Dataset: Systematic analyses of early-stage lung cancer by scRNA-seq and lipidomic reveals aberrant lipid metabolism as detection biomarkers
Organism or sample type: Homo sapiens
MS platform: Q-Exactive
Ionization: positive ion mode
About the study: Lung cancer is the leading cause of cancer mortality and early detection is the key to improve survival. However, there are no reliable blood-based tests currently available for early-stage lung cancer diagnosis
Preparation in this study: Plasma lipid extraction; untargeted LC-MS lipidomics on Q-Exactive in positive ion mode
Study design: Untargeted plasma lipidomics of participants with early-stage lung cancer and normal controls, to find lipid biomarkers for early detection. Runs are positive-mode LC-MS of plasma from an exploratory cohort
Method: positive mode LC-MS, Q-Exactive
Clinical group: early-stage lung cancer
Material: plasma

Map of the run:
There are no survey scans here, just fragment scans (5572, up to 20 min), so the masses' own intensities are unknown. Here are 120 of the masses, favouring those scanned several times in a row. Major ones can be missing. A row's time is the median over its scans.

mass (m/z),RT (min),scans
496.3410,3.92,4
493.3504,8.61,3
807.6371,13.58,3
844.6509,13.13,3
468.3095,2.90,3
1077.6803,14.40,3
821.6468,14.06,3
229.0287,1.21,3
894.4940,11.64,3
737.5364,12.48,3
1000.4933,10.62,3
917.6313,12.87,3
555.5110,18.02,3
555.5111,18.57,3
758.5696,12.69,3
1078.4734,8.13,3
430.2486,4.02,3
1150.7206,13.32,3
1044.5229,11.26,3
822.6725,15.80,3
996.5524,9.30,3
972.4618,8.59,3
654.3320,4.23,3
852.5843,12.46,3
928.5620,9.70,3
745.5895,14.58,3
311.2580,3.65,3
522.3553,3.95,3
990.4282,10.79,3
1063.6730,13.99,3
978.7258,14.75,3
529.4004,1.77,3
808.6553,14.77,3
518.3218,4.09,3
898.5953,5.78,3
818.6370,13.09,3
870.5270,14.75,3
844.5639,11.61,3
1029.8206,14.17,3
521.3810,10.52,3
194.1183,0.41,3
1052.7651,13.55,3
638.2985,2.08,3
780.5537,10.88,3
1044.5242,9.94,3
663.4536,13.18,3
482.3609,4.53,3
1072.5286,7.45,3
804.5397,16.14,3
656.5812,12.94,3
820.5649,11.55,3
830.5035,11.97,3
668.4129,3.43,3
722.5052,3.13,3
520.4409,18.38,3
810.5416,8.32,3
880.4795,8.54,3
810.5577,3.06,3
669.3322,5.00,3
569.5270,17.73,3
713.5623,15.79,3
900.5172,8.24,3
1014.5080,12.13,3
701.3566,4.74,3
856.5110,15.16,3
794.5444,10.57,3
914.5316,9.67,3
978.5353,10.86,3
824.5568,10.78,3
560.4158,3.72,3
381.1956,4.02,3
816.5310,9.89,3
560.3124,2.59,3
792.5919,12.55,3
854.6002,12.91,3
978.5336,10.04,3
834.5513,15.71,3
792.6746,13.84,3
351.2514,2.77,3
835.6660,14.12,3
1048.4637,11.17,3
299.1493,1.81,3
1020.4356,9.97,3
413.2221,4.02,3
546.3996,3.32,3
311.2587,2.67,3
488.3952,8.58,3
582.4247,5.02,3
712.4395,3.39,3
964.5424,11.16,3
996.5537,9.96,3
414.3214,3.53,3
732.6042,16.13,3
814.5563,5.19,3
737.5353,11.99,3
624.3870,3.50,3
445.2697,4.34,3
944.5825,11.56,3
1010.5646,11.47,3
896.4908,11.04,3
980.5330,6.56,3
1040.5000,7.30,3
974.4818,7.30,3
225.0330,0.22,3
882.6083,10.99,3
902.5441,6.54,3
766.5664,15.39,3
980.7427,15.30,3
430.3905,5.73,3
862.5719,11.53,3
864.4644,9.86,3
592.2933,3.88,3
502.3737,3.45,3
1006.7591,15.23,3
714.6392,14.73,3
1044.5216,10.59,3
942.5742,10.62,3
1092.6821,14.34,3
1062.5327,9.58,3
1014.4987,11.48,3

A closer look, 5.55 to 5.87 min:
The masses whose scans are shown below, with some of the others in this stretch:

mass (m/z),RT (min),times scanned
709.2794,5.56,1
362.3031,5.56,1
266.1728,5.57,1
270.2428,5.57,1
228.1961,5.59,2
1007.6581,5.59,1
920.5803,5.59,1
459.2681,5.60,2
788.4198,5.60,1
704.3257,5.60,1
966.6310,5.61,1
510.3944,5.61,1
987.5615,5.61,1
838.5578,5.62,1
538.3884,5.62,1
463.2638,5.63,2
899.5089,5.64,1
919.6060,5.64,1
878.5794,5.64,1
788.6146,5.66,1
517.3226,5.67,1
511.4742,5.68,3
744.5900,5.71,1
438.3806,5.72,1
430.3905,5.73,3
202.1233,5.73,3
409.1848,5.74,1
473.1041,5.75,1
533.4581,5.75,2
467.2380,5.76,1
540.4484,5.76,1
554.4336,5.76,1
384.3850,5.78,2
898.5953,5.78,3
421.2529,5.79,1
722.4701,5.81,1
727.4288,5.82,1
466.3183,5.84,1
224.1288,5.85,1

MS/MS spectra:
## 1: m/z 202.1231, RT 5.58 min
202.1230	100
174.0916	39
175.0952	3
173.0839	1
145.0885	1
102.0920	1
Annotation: Tentatively 6-ethoxy-2,4-dimethylquinoline, CCOc1ccc2nc(C)cc(C)c2c1 (C13H15NO, [M+H]+). (p = 0.67).
Fragment ions:
202.1230 = C13H16NO+ precursor
174.0916 = C11H12NO+ (loss of C2H4)
Structure candidates for C13H15NO [M+H]+, most likely first:
6-ethoxy-2,4-dimethylquinoline, CCOc1ccc2nc(C)cc(C)c2c1: 0.67
none of these: 0.33

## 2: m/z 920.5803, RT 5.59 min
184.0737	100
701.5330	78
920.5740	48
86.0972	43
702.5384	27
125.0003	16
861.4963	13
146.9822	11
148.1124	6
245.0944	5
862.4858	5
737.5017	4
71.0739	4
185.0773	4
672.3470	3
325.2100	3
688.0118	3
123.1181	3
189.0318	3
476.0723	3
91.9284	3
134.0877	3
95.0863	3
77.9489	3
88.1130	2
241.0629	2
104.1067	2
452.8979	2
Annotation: Best ion formula, uncertain: C52H84NNaO9P+. Another ion of the same compound would help confirm this. (p = 0.81).
Fragment ions:
920.5740 = C52H84NNaO9P+ precursor
148.1124 = C10H14N+
146.9822 = C2H5NaO4P+
86.0972 = C5H12N+

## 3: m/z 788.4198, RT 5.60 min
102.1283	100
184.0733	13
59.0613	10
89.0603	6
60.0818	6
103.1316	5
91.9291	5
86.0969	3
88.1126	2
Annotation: Fragments with one fitting formula: 102.1283 C6H16N+, 89.0603 C4H9O2+, 60.0818 C3H10N+, 59.0613 C2H7N2+.

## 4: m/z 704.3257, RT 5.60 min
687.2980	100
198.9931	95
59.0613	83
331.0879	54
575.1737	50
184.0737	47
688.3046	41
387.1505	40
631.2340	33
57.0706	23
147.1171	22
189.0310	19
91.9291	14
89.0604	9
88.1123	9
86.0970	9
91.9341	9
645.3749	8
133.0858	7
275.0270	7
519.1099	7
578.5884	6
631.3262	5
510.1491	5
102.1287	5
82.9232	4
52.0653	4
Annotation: Fragments with one fitting formula: 147.1171 C11H15+, 89.0604 C4H9O2+, 88.1123 C5H14N+, 86.0970 C5H12N+, 59.0613 C2H7N2+, 57.0706 C4H9+.

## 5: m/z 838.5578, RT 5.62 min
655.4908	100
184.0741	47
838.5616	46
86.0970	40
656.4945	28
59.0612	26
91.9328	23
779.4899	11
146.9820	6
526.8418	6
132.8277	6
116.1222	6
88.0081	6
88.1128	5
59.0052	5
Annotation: Best ion formula, uncertain: C46H81NO10P+. (p = 0.54).
Fragment ions:
838.5616 = C46H81NO10P+ precursor
779.4899 = C43H72O10P+ (loss of C3H9N)
88.1128 = C5H14N+
86.0970 = C5H12N+

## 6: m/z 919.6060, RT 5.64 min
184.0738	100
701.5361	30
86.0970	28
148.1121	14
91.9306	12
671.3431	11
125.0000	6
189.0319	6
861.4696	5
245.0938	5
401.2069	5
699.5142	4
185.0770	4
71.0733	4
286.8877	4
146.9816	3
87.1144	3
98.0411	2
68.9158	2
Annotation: Fragments with one fitting formula: 148.1121 C10H14N+, 86.0970 C5H12N+.

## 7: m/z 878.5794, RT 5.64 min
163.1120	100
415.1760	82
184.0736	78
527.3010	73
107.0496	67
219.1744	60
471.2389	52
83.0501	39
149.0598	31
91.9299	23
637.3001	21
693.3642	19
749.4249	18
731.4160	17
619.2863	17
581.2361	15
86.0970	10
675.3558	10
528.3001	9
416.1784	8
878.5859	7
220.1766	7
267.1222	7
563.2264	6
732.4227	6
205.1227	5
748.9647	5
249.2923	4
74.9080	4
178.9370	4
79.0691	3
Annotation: Fragments with one fitting formula: 86.0970 C5H12N+, 83.0501 C5H7O+.

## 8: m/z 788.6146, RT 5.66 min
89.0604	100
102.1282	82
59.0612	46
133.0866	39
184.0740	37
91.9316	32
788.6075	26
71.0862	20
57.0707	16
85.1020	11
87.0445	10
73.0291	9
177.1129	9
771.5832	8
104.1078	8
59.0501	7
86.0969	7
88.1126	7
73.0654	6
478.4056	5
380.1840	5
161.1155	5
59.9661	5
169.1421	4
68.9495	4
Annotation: Fragments with one fitting formula: 104.1078 C5H14NO+, 102.1282 C6H16N+, 89.0604 C4H9O2+, 88.1126 C5H14N+, 87.0445 C4H7O2+, 86.0969 C5H12N+, 85.1020 C6H13+, 73.0291 C3H5O2+, 71.0862 C5H11+, 59.0612 C2H7N2+, 59.0501 C3H7O+, 57.0707 C4H9+. Often a marker: 89.0604 (polyethylene glycol unit); isomers are possible.

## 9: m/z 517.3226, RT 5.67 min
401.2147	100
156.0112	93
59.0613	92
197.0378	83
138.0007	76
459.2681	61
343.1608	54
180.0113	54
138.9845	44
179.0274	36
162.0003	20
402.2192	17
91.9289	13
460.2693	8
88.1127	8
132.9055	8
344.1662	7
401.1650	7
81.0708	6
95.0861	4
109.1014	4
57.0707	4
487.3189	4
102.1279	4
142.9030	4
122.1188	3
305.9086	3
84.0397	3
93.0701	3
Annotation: Fragments with one fitting formula: 88.1127 C5H14N+, 81.0708 C6H9+, 59.0613 C2H7N2+.

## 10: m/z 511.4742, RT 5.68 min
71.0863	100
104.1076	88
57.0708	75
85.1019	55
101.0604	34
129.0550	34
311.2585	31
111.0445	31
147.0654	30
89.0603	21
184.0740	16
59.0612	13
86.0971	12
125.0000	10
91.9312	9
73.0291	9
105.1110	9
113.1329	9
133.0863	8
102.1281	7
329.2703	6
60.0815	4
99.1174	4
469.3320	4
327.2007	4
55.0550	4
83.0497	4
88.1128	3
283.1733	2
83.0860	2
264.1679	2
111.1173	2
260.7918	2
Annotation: Fragments with one fitting formula: 113.1329 C8H17+, 104.1076 C5H14NO+, 102.1281 C6H16N+, 89.0603 C4H9O2+, 86.0971 C5H12N+, 85.1019 C6H13+, 73.0291 C3H5O2+, 71.0863 C5H11+, 59.0612 C2H7N2+, 57.0708 C4H9+. Often a marker: 104.1076 (choline), 89.0603 (polyethylene glycol unit); isomers are possible.

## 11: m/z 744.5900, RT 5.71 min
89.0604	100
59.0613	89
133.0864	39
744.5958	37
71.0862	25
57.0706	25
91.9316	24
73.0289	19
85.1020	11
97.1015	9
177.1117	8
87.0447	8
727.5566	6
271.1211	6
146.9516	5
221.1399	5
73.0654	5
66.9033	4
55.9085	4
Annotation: Fragments with one fitting formula: 97.1015 C7H13+, 89.0604 C4H9O2+, 87.0447 C4H7O2+, 85.1020 C6H13+, 73.0289 C3H5O2+, 71.0862 C5H11+, 59.0613 C2H7N2+, 57.0706 C4H9+. Often a marker: 89.0604 (polyethylene glycol unit); isomers are possible.

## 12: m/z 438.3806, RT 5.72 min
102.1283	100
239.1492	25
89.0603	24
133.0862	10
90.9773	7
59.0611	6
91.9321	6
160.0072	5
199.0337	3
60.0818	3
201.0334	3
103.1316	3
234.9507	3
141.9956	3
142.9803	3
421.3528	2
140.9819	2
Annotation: Best ion formula, uncertain: C23H52NO6+. (p = 0.76).
Fragment ions:
239.1492 = C10H23O6+

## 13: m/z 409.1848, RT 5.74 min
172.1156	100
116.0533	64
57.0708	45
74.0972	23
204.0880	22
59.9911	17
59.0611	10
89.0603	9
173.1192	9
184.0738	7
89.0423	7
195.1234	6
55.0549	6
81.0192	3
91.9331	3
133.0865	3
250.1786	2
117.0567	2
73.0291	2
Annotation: Fragments with one fitting formula: 89.0603 C4H9O2+, 74.0972 C4H12N+, 59.0611 C2H7N2+, 57.0708 C4H9+, 55.0549 C4H7+.

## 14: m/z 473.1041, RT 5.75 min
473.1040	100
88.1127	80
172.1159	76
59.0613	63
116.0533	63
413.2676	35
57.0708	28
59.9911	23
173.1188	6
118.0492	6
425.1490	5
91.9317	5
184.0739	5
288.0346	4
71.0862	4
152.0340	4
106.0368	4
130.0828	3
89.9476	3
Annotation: Fragments with one fitting formula: 88.1127 C5H14N+, 71.0862 C5H11+, 59.0613 C2H7N2+, 57.0708 C4H9+.

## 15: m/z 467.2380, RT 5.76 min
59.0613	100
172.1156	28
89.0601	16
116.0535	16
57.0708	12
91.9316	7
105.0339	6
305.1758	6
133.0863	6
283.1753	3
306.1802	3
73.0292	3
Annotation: Fragments with one fitting formula: 89.0601 C4H9O2+, 59.0613 C2H7N2+, 57.0708 C4H9+. Often a marker: 89.0601 (polyethylene glycol unit); isomers are possible.

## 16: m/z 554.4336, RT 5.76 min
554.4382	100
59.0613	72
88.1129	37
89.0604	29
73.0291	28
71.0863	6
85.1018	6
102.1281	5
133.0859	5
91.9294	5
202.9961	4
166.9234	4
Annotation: Fragments with one fitting formula: 102.1281 C6H16N+, 89.0604 C4H9O2+, 88.1129 C5H14N+, 85.1018 C6H13+, 73.0291 C3H5O2+, 71.0863 C5H11+, 59.0613 C2H7N2+. Often a marker: 89.0604 (polyethylene glycol unit); isomers are possible.

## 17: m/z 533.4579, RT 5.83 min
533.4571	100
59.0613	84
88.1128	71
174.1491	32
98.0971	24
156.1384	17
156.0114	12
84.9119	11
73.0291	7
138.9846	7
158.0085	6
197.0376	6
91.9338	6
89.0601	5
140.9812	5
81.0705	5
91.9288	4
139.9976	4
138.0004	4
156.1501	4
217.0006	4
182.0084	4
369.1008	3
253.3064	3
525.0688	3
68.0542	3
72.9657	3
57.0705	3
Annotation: Best ion formula, uncertain: C32H62NaO4+. Another ion of the same compound would help confirm this. Much of the strong signal is not assigned to this ion.

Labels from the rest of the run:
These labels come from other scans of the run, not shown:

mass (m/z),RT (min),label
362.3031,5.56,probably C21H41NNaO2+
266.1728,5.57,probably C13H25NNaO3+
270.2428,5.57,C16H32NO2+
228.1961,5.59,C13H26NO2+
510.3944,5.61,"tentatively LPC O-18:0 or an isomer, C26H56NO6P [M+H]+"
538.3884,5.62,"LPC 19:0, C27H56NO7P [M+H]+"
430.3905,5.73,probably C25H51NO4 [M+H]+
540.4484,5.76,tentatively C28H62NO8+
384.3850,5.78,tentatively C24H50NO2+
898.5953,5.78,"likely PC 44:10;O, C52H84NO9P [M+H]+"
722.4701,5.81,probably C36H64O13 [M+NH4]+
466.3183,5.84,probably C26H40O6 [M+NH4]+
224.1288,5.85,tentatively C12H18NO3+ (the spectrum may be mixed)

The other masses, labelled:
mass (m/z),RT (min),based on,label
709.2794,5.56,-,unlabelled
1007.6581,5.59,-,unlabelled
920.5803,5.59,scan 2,tentatively C52H84NNaO9P+
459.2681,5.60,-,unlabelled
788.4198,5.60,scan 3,unlabelled
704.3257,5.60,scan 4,unlabelled
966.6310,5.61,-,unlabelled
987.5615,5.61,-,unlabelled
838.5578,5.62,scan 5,tentatively C46H81NO10P+
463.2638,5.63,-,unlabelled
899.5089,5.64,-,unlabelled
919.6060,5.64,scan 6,unlabelled
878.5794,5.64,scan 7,unlabelled
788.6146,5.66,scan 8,unlabelled
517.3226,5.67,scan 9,unlabelled
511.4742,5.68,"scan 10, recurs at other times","unlabelled (perhaps background, or a peak's tail)"
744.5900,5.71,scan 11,unlabelled
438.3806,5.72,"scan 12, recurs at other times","tentatively C23H52NO6+ (perhaps background, or a peak's tail)"
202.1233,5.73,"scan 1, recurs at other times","tentatively 6-ethoxy-2,4-dimethylquinoline, C13H15NO [M+H]+ (perhaps background, or a peak's tail)"
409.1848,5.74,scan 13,unlabelled
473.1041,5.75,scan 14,unlabelled
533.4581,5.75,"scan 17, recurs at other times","tentatively C32H62NaO4+ (the spectrum may be mixed) (perhaps background, or a peak's tail)"
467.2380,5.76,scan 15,unlabelled
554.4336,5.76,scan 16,unlabelled
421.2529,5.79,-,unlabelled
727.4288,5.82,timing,probably [M+Na]+ of the molecule that gives 722.4701 (C36H64O13)

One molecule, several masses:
- At 5.81 min, 2 masses probably come from one molecule, C36H64O13: 722.4701 [M+NH4]+ and 727.4288 [M+Na]+.